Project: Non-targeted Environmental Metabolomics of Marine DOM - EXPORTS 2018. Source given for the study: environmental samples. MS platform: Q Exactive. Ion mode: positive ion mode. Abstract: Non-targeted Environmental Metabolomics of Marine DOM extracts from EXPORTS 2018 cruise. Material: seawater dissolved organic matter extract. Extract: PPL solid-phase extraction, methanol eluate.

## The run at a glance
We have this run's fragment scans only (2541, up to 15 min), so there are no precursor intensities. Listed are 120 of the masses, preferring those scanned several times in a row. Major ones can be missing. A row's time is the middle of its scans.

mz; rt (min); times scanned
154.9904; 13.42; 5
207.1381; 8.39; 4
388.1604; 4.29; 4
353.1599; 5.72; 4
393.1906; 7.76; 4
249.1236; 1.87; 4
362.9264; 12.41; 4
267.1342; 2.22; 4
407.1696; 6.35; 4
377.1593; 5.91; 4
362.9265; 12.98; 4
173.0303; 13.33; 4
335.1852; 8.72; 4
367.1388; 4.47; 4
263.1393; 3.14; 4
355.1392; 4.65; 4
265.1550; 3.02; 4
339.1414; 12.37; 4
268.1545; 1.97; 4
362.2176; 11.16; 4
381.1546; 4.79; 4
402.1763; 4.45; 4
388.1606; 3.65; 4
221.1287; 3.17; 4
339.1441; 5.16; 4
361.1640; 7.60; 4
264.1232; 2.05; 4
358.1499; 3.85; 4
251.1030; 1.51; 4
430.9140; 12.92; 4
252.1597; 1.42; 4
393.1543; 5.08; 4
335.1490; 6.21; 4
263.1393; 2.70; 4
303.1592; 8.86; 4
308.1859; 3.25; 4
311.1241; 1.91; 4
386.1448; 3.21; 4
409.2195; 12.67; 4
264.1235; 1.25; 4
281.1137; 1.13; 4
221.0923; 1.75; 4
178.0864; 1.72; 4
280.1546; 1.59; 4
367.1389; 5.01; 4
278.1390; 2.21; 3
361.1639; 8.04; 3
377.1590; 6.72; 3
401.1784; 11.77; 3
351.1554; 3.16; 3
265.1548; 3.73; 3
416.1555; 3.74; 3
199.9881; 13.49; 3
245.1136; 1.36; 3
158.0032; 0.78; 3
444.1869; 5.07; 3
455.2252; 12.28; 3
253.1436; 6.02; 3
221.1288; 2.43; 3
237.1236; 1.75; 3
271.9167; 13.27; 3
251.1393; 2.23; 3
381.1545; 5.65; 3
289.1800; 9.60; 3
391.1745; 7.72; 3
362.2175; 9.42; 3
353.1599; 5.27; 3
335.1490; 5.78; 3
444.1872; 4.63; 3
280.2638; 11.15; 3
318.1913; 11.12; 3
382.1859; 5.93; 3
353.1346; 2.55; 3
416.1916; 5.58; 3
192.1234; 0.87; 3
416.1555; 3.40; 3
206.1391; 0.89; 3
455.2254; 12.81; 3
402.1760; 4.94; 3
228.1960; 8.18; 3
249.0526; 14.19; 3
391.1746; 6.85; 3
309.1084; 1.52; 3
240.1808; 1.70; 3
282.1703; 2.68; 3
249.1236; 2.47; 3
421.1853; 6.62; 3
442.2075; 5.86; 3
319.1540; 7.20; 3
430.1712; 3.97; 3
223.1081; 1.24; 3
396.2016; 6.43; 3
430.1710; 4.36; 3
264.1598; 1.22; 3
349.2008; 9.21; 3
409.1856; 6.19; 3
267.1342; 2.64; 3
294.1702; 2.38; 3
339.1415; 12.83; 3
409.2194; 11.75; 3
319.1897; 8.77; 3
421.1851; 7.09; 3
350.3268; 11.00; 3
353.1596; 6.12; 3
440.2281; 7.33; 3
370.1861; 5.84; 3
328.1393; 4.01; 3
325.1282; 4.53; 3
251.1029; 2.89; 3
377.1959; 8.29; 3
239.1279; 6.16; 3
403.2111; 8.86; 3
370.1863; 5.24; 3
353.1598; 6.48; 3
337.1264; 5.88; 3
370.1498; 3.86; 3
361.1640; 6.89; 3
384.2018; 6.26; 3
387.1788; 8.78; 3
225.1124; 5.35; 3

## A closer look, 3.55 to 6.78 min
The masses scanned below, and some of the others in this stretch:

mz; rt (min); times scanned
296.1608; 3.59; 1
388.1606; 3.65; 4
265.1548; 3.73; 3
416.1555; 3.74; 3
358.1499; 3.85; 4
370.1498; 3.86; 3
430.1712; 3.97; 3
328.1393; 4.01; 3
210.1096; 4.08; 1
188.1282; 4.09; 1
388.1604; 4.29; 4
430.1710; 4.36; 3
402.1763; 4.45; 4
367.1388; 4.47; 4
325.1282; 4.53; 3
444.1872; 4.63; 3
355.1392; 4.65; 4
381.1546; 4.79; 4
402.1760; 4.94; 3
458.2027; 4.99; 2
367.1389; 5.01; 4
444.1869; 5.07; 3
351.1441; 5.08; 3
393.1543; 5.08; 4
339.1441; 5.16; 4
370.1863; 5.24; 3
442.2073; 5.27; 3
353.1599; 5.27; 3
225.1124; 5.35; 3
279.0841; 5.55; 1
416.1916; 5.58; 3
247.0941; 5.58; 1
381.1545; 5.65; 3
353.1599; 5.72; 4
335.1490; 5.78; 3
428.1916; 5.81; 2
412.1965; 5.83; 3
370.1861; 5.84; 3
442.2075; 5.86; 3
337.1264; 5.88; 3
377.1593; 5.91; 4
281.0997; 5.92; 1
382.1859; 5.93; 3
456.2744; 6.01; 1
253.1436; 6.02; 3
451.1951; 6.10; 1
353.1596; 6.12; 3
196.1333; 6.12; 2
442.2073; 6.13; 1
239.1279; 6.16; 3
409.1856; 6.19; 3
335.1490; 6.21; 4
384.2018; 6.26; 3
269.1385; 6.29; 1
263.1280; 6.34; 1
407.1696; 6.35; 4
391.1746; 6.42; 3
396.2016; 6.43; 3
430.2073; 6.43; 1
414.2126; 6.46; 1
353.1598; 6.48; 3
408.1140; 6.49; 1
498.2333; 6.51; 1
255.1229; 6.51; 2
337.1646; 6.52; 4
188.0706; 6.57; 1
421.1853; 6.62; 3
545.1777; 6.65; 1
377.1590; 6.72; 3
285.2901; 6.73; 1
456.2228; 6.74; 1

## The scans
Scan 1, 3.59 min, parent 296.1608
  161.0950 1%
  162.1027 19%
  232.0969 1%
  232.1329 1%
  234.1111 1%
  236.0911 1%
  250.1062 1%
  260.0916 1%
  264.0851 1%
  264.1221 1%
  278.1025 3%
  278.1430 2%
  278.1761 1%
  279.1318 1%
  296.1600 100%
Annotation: Tentative composition C14H22N3O4+. This ion alone may not settle the call. Estimated probability 0.85.
Peak formulas, by exact mass:
- 296.1600 precursor
- 236.0911 C12H14NO4+ (C2H8N2 lost)
- 232.0969 C13H14NO3+
- 162.1027 C9H12N3+

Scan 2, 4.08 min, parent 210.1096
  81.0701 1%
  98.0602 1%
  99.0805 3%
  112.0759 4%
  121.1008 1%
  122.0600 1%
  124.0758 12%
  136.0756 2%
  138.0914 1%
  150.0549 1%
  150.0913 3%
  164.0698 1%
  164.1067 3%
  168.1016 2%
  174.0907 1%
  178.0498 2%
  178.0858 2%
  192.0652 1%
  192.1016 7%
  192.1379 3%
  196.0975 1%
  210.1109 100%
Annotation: Tentative composition C9H17NNaO3+. Estimated probability 0.52.
Peak formulas, by exact mass:
- 210.1109 precursor
- 168.1016 C9H14NO2+
- 150.0913 C9H12NO+
- 138.0914 C8H12NO+
- 136.0756 C8H10NO+
- 124.0758 C7H10NO+
- 122.0600 C7H8NO+
- 121.1008 C9H13+
- 112.0759 C6H10NO+ (C3H7NaO2 lost)
- 99.0805 C6H11O+
- 98.0602 C5H8NO+
- 81.0701 C6H9+

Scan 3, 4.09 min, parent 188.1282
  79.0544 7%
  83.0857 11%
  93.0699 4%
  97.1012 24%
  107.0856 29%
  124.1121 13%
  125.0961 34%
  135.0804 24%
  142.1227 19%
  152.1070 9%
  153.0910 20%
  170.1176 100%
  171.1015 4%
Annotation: [M+H]+ of C9H17NO3; best candidate, uncertain: 9-amino-9-oxononanoic acid, NC(=O)CCCCCCCC(=O)O. Estimated probability 0.53. Class: Fatty Acyls.
Structure candidates for C9H17NO3 [M+H]+, most likely first:
- 9-amino-9-oxononanoic acid, NC(=O)CCCCCCCC(=O)O (53%)
- 8-amino-7-oxononanoic acid, CC(N)C(=O)CCCCCC(=O)O (7%)
- 8-amino-2-methyl-8-oxooctanoic acid, CC(CCCCCC(N)=O)C(=O)O (5%)
- something else (35%)
Peak formulas, by exact mass:
- 171.1015 C9H15O3+ (NH3 lost)
- 170.1176 C9H16NO2+ (H2O lost)
- 153.0910 C9H13O2+ (H2O + NH3 lost)
- 152.1070 C9H14NO+ (2 H2O lost)
- 142.1227 C8H16NO+ (CH2O2 lost)
- 135.0804 C9H11O+ (2 H2O + NH3 lost)
- 125.0961 C8H13O+ (CH5NO2 lost)
- 124.1121 C8H14N+ (CH2O2 + H2O lost)
- 107.0856 C8H11+
- 97.1012 C7H13+ (C2H5NO3 lost)
- 93.0699 C7H9+
- 83.0857 C6H11+
- 79.0544 C6H7+

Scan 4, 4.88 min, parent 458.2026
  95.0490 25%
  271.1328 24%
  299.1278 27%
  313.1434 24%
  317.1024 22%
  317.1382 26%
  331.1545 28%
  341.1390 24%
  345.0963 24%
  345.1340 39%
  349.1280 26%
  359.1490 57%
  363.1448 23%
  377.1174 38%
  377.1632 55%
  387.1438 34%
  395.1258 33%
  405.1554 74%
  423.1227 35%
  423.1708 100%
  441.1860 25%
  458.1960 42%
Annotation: The ion is C21H32NO10+. Estimated probability 1.00.
Peak formulas, by exact mass:
- 405.1554 C21H25O8+ (2 H2O + NH3 lost)
- 387.1438 C21H23O7+
- 363.1448 C19H23O7+
- 359.1490 C20H23O6+
- 349.1280 C18H21O7+
- 345.1340 C19H21O6+
- 345.0963 C18H17O7+
- 341.1390 C20H21O5+
- 331.1545 C19H23O5+
- 317.1382 C18H21O5+
- 313.1434 C19H21O4+
- 299.1278 C18H19O4+
- 95.0490 C6H7O+

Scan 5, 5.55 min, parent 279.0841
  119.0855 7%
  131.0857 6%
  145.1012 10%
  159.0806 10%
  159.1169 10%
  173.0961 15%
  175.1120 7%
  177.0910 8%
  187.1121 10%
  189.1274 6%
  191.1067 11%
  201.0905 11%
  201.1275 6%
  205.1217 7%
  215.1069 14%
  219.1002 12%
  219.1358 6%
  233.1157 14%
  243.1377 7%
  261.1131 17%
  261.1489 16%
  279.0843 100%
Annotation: Tentative composition C12H16NaO6+.

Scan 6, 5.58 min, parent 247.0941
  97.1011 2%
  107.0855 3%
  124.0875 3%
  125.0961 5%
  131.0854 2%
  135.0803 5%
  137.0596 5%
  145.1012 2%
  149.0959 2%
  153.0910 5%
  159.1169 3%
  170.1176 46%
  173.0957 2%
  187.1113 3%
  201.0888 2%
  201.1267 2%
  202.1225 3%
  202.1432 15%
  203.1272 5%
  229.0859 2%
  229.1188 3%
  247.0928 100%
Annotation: Tentative composition C12H16NaO4+.

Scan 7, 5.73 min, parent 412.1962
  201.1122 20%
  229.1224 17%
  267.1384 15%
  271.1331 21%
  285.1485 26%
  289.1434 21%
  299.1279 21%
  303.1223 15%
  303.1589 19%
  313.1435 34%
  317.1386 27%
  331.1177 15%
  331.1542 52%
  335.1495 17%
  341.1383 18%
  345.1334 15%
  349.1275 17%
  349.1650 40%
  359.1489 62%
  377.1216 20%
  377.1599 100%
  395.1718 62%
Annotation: Likely formula C20H26O8 ([M+NH4]+, ion C20H30NO8+). Estimated probability 0.96.
Peak formulas, by exact mass:
- 377.1599 C20H25O7+ (H2O + NH3 lost)
- 359.1489 C20H23O6+ (2 H2O + NH3 lost)
- 349.1650 C19H25O6+ (CH5NO2 lost)
- 349.1275 C18H21O7+
- 345.1334 C19H21O6+
- 341.1383 C20H21O5+
- 335.1495 C18H23O6+ (C2H7NO2 lost)
- 331.1542 C19H23O5+
- 331.1177 C18H19O6+
- 317.1386 C18H21O5+
- 313.1435 C19H21O4+
- 303.1589 C18H23O4+
- 303.1223 C17H19O5+
- 299.1279 C18H19O4+
- 289.1434 C17H21O4+
- 285.1485 C18H21O3+
- 271.1331 C17H19O3+
- 267.1384 C18H19O2+
- 229.1224 C15H17O2+
- 201.1122 C10H17O4+

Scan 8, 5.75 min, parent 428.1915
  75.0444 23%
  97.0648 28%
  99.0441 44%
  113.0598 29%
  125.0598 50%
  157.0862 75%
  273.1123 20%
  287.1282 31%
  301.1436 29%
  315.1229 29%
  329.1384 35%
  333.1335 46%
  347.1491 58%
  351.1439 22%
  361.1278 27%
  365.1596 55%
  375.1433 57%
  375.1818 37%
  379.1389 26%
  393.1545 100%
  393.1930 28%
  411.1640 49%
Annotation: Likely formula C20H26O9 ([M+NH4]+, ion C20H30NO9+). Estimated probability 0.98.
Peak formulas, by exact mass:
- 393.1545 C20H25O8+ (H2O + NH3 lost)
- 379.1389 C19H23O8+
- 375.1433 C20H23O7+ (2 H2O + NH3 lost)
- 365.1596 C19H25O7+ (CH5NO2 lost)
- 361.1278 C19H21O7+
- 351.1439 C18H23O7+ (C2H7NO2 lost)
- 347.1491 C19H23O6+
- 333.1335 C18H21O6+
- 329.1384 C19H21O5+
- 315.1229 C18H19O5+
- 301.1436 C18H21O4+
- 287.1282 C17H19O4+
- 157.0862 C8H13O3+
- 125.0598 C7H9O2+
- 113.0598 C6H9O2+
- 99.0441 C5H7O2+
- 97.0648 C6H9O+
- 75.0444 C3H7O2+

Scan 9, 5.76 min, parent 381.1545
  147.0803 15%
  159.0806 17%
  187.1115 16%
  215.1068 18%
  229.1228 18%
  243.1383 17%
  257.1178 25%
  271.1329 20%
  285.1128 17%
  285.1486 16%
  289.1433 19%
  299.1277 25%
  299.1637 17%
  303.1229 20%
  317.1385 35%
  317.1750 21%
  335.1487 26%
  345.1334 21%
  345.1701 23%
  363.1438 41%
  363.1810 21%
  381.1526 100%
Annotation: The ion is C19H25O8+. Estimated probability 1.00.
Peak formulas, by exact mass:
- 381.1526 precursor
- 363.1438 C19H23O7+ (H2O lost)
- 345.1334 C19H21O6+ (2 H2O lost)
- 335.1487 C18H23O6+ (CH2O2 lost)
- 317.1385 C18H21O5+ (CH2O2 + H2O lost)
- 303.1229 C17H19O5+ (C2H6O3 lost)
- 299.1277 C18H19O4+
- 289.1433 C17H21O4+ (C2H4O4 lost)
- 285.1486 C18H21O3+ (CH4O5 lost)
- 285.1128 C17H17O4+
- 271.1329 C17H19O3+
- 257.1178 C16H17O3+
- 243.1383 C16H19O2+
- 229.1228 C15H17O2+
- 215.1068 C14H15O2+
- 187.1115 C13H15O+
- 159.0806 C11H11O+
- 147.0803 C10H11O+

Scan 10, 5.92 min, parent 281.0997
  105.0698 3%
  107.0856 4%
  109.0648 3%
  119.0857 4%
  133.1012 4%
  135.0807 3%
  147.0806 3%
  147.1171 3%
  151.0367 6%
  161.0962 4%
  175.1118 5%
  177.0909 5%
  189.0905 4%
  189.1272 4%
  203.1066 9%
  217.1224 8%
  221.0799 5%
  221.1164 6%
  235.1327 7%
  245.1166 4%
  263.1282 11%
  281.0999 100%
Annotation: Likely formula C12H18O6 ([M+Na]+, ion C12H18NaO6+). Estimated probability 0.80.
Peak formulas, by exact mass:
- 281.0999 precursor
- 189.0905 C12H13O2+
- 177.0909 C11H13O2+
- 161.0962 C11H13O+
- 151.0367 C6H8NaO3+
- 147.0806 C10H11O+
- 135.0807 C9H11O+
- 133.1012 C10H13+
- 119.0857 C9H11+
- 109.0648 C7H9O+
- 107.0856 C8H11+
- 105.0698 C8H9+

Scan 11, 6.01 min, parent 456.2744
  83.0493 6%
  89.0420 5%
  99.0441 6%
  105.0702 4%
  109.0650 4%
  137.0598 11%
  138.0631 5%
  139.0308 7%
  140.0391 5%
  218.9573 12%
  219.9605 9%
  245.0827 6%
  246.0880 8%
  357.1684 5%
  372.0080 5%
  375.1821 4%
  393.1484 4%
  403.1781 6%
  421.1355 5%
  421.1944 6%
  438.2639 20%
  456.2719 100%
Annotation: Neutral losses: H2O to 438.2639. Small ions: 137.0598 C8H9O2+, 109.0650 C7H9O+, 105.0702 C8H9+, 99.0441 C5H7O2+, 83.0493 C5H7O+.

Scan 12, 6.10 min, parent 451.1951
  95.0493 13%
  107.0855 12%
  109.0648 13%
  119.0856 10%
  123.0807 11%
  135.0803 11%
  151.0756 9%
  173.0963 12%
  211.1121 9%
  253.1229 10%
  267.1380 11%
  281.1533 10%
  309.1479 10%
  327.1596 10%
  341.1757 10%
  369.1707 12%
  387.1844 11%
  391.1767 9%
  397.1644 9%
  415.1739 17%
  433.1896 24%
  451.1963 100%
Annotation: Tentative composition C23H31O9+. This ion alone may not settle the call. Estimated probability 0.81.
Peak formulas, by exact mass:
- 451.1963 precursor
- 397.1644 C23H25O6+ (3 H2O lost)
- 369.1707 C22H25O5+
- 341.1757 C21H25O4+
- 327.1596 C20H23O4+
- 309.1479 C20H21O3+
- 281.1533 C19H21O2+
- 267.1380 C18H19O2+
- 253.1229 C17H17O2+
- 211.1121 C15H15O+
- 173.0963 C12H13O+
- 151.0756 C9H11O2+
- 135.0803 C9H11O+
- 119.0856 C9H11+
- 109.0648 C7H9O+
- 107.0855 C8H11+
- 95.0493 C6H7O+

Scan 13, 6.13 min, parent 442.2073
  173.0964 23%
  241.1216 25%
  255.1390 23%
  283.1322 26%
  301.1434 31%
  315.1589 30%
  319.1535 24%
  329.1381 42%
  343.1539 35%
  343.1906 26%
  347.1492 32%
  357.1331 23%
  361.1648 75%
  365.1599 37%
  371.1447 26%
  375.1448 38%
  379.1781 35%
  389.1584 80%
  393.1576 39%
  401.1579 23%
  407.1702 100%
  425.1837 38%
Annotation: The ion is C21H32NO9+. Estimated probability 1.00.
Peak formulas, by exact mass:
- 407.1702 C21H27O8+ (H2O + NH3 lost)
- 375.1448 C20H23O7+
- 365.1599 C19H25O7+ (C2H7NO2 lost)
- 361.1648 C20H25O6+
- 357.1331 C20H21O6+
- 347.1492 C19H23O6+
- 343.1539 C20H23O5+
- 329.1381 C19H21O5+
- 319.1535 C18H23O5+
- 315.1589 C19H23O4+
- 301.1434 C18H21O4+
- 283.1322 C18H19O3+
- 241.1216 C16H17O2+
- 173.0964 C12H13O+

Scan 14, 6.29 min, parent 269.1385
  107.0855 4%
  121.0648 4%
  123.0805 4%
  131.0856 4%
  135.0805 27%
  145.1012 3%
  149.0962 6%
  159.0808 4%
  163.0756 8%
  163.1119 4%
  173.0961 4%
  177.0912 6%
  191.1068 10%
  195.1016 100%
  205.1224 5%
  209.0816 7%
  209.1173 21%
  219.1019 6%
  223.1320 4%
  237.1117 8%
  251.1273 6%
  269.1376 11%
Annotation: The ion is C14H21O5+. Estimated probability 1.00.
Peak formulas, by exact mass:
- 269.1376 precursor
- 251.1273 C14H19O4+ (H2O lost)
- 237.1117 C13H17O4+ (CH4O lost)
- 219.1019 C13H15O3+
- 209.1173 C12H17O3+ (C2H4O2 lost)
- 209.0816 C11H13O4+ (C3H8O lost)
- 205.1224 C13H17O2+ (CH2O2 + H2O lost)
- 195.1016 C11H15O3+ (C3H6O2 lost)
- 191.1068 C12H15O2+ (C2H6O3 lost)
- 177.0912 C11H13O2+ (C3H8O3 lost)
- 163.0756 C10H11O2+
- 149.0962 C10H13O+
- 135.0805 C9H11O+
- 131.0856 C10H11+

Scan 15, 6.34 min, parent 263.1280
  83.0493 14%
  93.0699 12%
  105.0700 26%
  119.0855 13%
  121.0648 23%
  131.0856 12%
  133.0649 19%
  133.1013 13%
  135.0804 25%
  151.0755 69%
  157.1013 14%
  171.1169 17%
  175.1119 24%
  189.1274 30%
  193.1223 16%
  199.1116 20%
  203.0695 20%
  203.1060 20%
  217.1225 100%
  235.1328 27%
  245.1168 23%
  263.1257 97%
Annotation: Level 3: C15H18O4 | [M+H]+ | CC1C(=O)OC2C3=C(CO)C(=O)C=CC3(C)CCC12 or isomer Could also be 9-(hydroxymethyl)-3,6-dimethyl-3,3a,4,5,9a,9b-hexahydroazuleno[4,5-b]furan-2,7-dione (CC1=C2C(=O)C=C(CO)C2C2OC(=O)C(C)C2CC1).
Peak formulas, by exact mass:
- 263.1257 precursor
- 245.1168 C15H17O3+ (H2O lost)
- 217.1225 C14H17O2+ (CH2O2 lost)
- 203.1060 C13H15O2+ (C2H4O2 lost)
- 199.1116 C14H15O+ (CH2O2 + H2O lost)
- 189.1274 C13H17O+ (C2H2O3 lost)
- 175.1119 C12H15O+ (C3H4O3 lost)
- 171.1169 C13H15+ (C2H4O4 lost)
- 157.1013 C12H13+
- 135.0804 C9H11O+
- 133.1013 C10H13+
- 133.0649 C9H9O+
- 131.0856 C10H11+
- 121.0648 C8H9O+
- 119.0855 C9H11+
- 105.0700 C8H9+
- 93.0699 C7H9+
- 83.0493 C5H7O+

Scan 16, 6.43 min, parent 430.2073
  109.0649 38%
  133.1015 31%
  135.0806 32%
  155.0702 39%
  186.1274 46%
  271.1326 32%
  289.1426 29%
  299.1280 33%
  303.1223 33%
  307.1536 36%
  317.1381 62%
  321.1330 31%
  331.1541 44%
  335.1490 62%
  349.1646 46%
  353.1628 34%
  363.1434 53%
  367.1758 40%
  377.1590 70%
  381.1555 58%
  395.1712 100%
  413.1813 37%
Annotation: The ion is C20H32NO9+. Estimated probability 1.00.
Peak formulas, by exact mass:
- 413.1813 C20H29O9+ (NH3 lost)
- 395.1712 C20H27O8+ (H2O + NH3 lost)
- 381.1555 C19H25O8+
- 377.1590 C20H25O7+ (2 H2O + NH3 lost)
- 367.1758 C19H27O7+ (CH5NO2 lost)
- 363.1434 C19H23O7+
- 349.1646 C19H25O6+
- 335.1490 C18H23O6+
- 331.1541 C19H23O5+
- 321.1330 C17H21O6+
- 317.1381 C18H21O5+
- 307.1536 C17H23O5+
- 303.1223 C17H19O5+
- 299.1280 C18H19O4+
- 271.1326 C17H19O3+
- 186.1274 C13H16N+
- 155.0702 C8H11O3+
- 135.0806 C9H11O+
- 133.1015 C10H13+
- 109.0649 C7H9O+

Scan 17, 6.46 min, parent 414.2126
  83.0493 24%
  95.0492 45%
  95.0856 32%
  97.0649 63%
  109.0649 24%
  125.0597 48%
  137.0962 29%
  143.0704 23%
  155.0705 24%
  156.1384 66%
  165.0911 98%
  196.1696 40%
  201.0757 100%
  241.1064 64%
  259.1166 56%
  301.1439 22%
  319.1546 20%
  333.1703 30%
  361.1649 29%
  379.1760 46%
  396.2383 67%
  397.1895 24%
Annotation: The ion is C20H32NO8+. Estimated probability 0.98.
Peak formulas, by exact mass:
- 379.1760 C20H27O7+ (H2O + NH3 lost)
- 361.1649 C20H25O6+ (2 H2O + NH3 lost)
- 333.1703 C19H25O5+
- 319.1546 C18H23O5+
- 301.1439 C18H21O4+
- 241.1064 C12H17O5+
- 201.0757 C9H13O5+
- 196.1696 C12H22NO+
- 165.0911 C10H13O2+
- 156.1384 C9H18NO+
- 155.0705 C8H11O3+
- 143.0704 C7H11O3+
- 137.0962 C9H13O+
- 125.0597 C7H9O2+
- 109.0649 C7H9O+
- 97.0649 C6H9O+
- 95.0856 C7H11+
- 95.0492 C6H7O+
- 83.0493 C5H7O+

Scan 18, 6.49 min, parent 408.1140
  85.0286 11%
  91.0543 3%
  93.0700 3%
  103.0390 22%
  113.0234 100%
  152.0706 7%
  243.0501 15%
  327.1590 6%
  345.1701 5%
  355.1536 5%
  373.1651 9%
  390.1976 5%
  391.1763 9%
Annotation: Likely formula C15H18O12 ([M+NH4]+, ion C15H22NO12+). Estimated probability 0.94.
Peak formulas, by exact mass:
- 243.0501 C10H11O7+
- 152.0706 C8H10NO2+
- 113.0234 C5H5O3+
- 103.0390 C4H7O3+
- 85.0286 C4H5O2+

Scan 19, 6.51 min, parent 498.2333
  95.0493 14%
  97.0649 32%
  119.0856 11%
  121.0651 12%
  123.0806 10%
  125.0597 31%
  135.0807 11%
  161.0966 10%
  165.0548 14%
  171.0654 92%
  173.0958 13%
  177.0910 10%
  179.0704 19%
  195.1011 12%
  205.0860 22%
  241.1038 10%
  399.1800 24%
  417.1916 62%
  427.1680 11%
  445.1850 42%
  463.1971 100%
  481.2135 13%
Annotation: Likely formula C24H32O10 ([M+NH4]+, ion C24H36NO10+). Estimated probability 0.96.
Peak formulas, by exact mass:
- 463.1971 C24H31O9+ (H2O + NH3 lost)
- 445.1850 C24H29O8+ (2 H2O + NH3 lost)
- 417.1916 C23H29O7+
- 399.1800 C23H27O6+
- 205.0860 C12H13O3+
- 195.1011 C11H15O3+
- 179.0704 C10H11O3+
- 177.0910 C11H13O2+
- 173.0958 C12H13O+
- 171.0654 C8H11O4+
- 165.0548 C9H9O3+
- 161.0966 C11H13O+
- 135.0807 C9H11O+
- 125.0597 C7H9O2+
- 121.0651 C8H9O+
- 119.0856 C9H11+
- 97.0649 C6H9O+
- 95.0493 C6H7O+

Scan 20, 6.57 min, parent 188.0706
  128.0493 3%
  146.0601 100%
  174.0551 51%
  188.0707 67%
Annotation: The ion is C11H10NO2+. Estimated probability 1.00.
Peak formulas, by exact mass:
- 188.0707 precursor
- 174.0551 C10H8NO2+ (CH2 lost)
- 146.0601 C9H8NO+ (C2H2O lost)

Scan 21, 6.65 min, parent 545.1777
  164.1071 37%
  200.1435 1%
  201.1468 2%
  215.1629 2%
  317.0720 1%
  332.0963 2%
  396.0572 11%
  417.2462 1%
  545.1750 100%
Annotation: Formula C27H32N2O6S2, ion [M+H]+. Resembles Isosulfan blue inner salt (CCN(CC)c1ccc(C(=C2C=CC(=[N+](CC)CC)C=C2)c2cc(S(=O)(=O)O)ccc2S(=O)(=O)[O-])cc1) but not peak for peak; possibly an isomer. (Benzenoids > Benzene and substituted derivatives).
Peak formulas, by exact mass:
- 545.1750 precursor
- 396.0572 C17H18NO6S2+
- 332.0963 C17H18NO4S+
- 164.1071 C10H14NO+

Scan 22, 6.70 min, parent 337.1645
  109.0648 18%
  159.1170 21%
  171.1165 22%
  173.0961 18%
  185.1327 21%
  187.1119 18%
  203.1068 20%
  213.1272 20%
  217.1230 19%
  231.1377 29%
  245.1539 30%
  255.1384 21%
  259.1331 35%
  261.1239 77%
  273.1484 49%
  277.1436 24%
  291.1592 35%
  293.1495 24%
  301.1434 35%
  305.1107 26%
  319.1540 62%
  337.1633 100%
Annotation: Likely formula C18H24O6 ([M+H]+, ion C18H25O6+). Estimated probability 0.94.
Peak formulas, by exact mass:
- 337.1633 precursor
- 319.1540 C18H23O5+ (H2O lost)
- 301.1434 C18H21O4+ (2 H2O lost)
- 291.1592 C17H23O4+ (CH2O2 lost)
- 277.1436 C16H21O4+ (C2H4O2 lost)
- 273.1484 C17H21O3+ (CH2O2 + H2O lost)
- 259.1331 C16H19O3+ (C2H6O3 lost)
- 255.1384 C17H19O2+
- 245.1539 C16H21O2+ (C2H4O4 lost)
- 231.1377 C15H19O2+
- 217.1230 C14H17O2+
- 213.1272 C15H17O+
- 203.1068 C13H15O2+
- 187.1119 C13H15O+
- 185.1327 C14H17+
- 173.0961 C12H13O+
- 171.1165 C13H15+
- 159.1170 C12H15+
- 109.0648 C7H9O+

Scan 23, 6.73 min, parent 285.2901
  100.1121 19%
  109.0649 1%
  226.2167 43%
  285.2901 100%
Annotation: The ion is C17H37N2O+. Estimated probability 0.96.
Peak formulas, by exact mass:
- 285.2901 precursor
- 226.2167 C14H28NO+ (C3H9N lost)
- 100.1121 C6H14N+

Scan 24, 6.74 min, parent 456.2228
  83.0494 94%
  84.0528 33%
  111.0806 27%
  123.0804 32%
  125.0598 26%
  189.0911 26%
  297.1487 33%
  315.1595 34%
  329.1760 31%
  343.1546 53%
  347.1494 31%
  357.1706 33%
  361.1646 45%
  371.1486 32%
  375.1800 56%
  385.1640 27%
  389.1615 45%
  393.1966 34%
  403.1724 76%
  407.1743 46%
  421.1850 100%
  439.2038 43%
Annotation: Likely formula C22H30O9 ([M+NH4]+, ion C22H34NO9+). Estimated probability 0.93.
Peak formulas, by exact mass:
- 421.1850 C22H29O8+ (H2O + NH3 lost)
- 385.1640 C22H25O6+
- 375.1800 C21H27O6+
- 371.1486 C21H23O6+
- 361.1646 C20H25O6+
- 357.1706 C21H25O5+
- 347.1494 C19H23O6+
- 343.1546 C20H23O5+
- 315.1595 C19H23O4+
- 297.1487 C19H21O3+
- 189.0911 C12H13O2+
- 125.0598 C7H9O2+
- 111.0806 C7H11O+
- 83.0494 C5H7O+

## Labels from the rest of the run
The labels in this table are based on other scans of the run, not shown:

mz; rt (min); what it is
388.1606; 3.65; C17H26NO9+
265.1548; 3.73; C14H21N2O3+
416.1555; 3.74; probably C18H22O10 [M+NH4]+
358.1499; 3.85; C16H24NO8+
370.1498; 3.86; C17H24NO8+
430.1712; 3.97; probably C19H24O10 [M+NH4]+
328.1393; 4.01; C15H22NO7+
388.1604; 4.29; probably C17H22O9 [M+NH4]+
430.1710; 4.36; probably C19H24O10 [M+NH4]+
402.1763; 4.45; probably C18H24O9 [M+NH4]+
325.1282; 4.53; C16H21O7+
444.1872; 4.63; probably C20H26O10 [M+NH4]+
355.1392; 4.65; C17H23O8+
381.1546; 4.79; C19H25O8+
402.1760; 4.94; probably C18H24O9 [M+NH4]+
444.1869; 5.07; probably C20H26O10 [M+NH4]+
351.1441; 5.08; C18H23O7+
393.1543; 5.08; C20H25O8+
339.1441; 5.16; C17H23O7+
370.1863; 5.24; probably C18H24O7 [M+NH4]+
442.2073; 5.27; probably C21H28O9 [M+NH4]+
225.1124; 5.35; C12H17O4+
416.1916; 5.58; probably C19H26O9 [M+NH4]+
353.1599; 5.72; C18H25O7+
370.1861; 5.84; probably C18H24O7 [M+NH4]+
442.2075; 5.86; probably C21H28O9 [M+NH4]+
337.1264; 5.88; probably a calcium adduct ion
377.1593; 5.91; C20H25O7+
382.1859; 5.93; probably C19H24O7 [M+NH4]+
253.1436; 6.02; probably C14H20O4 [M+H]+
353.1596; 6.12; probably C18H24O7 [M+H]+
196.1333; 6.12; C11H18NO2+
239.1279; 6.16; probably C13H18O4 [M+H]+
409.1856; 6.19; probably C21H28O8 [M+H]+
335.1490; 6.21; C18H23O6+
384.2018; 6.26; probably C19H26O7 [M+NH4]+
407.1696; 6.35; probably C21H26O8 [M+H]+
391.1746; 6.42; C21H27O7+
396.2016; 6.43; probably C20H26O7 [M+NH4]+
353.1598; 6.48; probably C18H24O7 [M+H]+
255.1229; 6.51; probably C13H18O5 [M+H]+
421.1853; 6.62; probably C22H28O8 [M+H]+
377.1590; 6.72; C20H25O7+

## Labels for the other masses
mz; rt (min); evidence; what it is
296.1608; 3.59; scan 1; tentatively C14H22N3O4+
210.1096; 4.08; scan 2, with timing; probably [M+Na]+ of the molecule that gives 188.1282 (tentatively 9-amino-9-oxononanoic acid)
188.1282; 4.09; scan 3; tentatively 9-amino-9-oxononanoic acid, C9H17NO3 [M+H]+
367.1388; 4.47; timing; probably [M+H-H2O]+ of the molecule that gives 402.1763 (C18H24O9)
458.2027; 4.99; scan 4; C21H32NO10+
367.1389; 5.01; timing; probably [M+H-H2O]+ of the molecule that gives 402.1760 (C18H24O9)
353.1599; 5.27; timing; probably [M+H]+ of the molecule that gives 370.1863 (C18H24O7)
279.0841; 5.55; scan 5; tentatively C12H16NaO6+
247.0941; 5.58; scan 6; tentatively C12H16NaO4+
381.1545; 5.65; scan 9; C19H25O8+
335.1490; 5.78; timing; probably [M+H-H2O]+ of the molecule that gives 370.1861 (C18H24O7)
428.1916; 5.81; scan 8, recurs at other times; probably C20H26O9 [M+NH4]+ (perhaps background, or a peak's tail)
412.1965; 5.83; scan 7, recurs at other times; probably C20H26O8 [M+NH4]+ (perhaps background, or a peak's tail)
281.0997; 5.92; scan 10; probably C12H18O6 [M+Na]+
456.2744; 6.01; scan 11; not assigned
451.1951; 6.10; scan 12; tentatively C23H31O9+
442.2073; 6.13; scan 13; C21H32NO9+
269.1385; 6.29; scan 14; C14H21O5+
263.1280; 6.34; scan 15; tentatively CC1C(=O)OC2C3=C(CO)C(=O)C=CC3(C)CCC12 or an isomer, C15H18O4 [M+H]+
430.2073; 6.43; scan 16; C20H32NO9+
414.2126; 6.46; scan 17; C20H32NO8+
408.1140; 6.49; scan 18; probably C15H18O12 [M+NH4]+
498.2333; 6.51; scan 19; probably C24H32O10 [M+NH4]+
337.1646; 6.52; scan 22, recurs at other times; probably C18H24O6 [M+H]+ (perhaps background, or a peak's tail)
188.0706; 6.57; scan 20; C11H10NO2+
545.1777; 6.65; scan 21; tentatively Isosulfan blue inner salt or an isomer, C27H32N2O6S2 [M+H]+, usually a lab contaminant
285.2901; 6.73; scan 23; C17H37N2O+
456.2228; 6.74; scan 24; probably C22H30O9 [M+NH4]+

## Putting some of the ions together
- At 4.09 min, 2 masses probably come from one molecule, tentatively 9-amino-9-oxononanoic acid (C9H17NO3): 188.1282 [M+H]+ and 210.1096 [M+Na]+.
- At 4.45 min, 2 masses probably come from one molecule, C18H24O9: 402.1763 [M+NH4]+ and 367.1388 [M+H-H2O]+.
- At 4.94 min, 2 masses probably come from one molecule, C18H24O9: 402.1760 [M+NH4]+ and 367.1389 [M+H-H2O]+.
- At 5.24 min, 2 masses probably come from one molecule, C18H24O7: 370.1863 [M+NH4]+ and 353.1599 [M+H]+.
- At 5.84 min, 2 masses probably come from one molecule, C18H24O7: 370.1861 [M+NH4]+ and 335.1490 [M+H-H2O]+.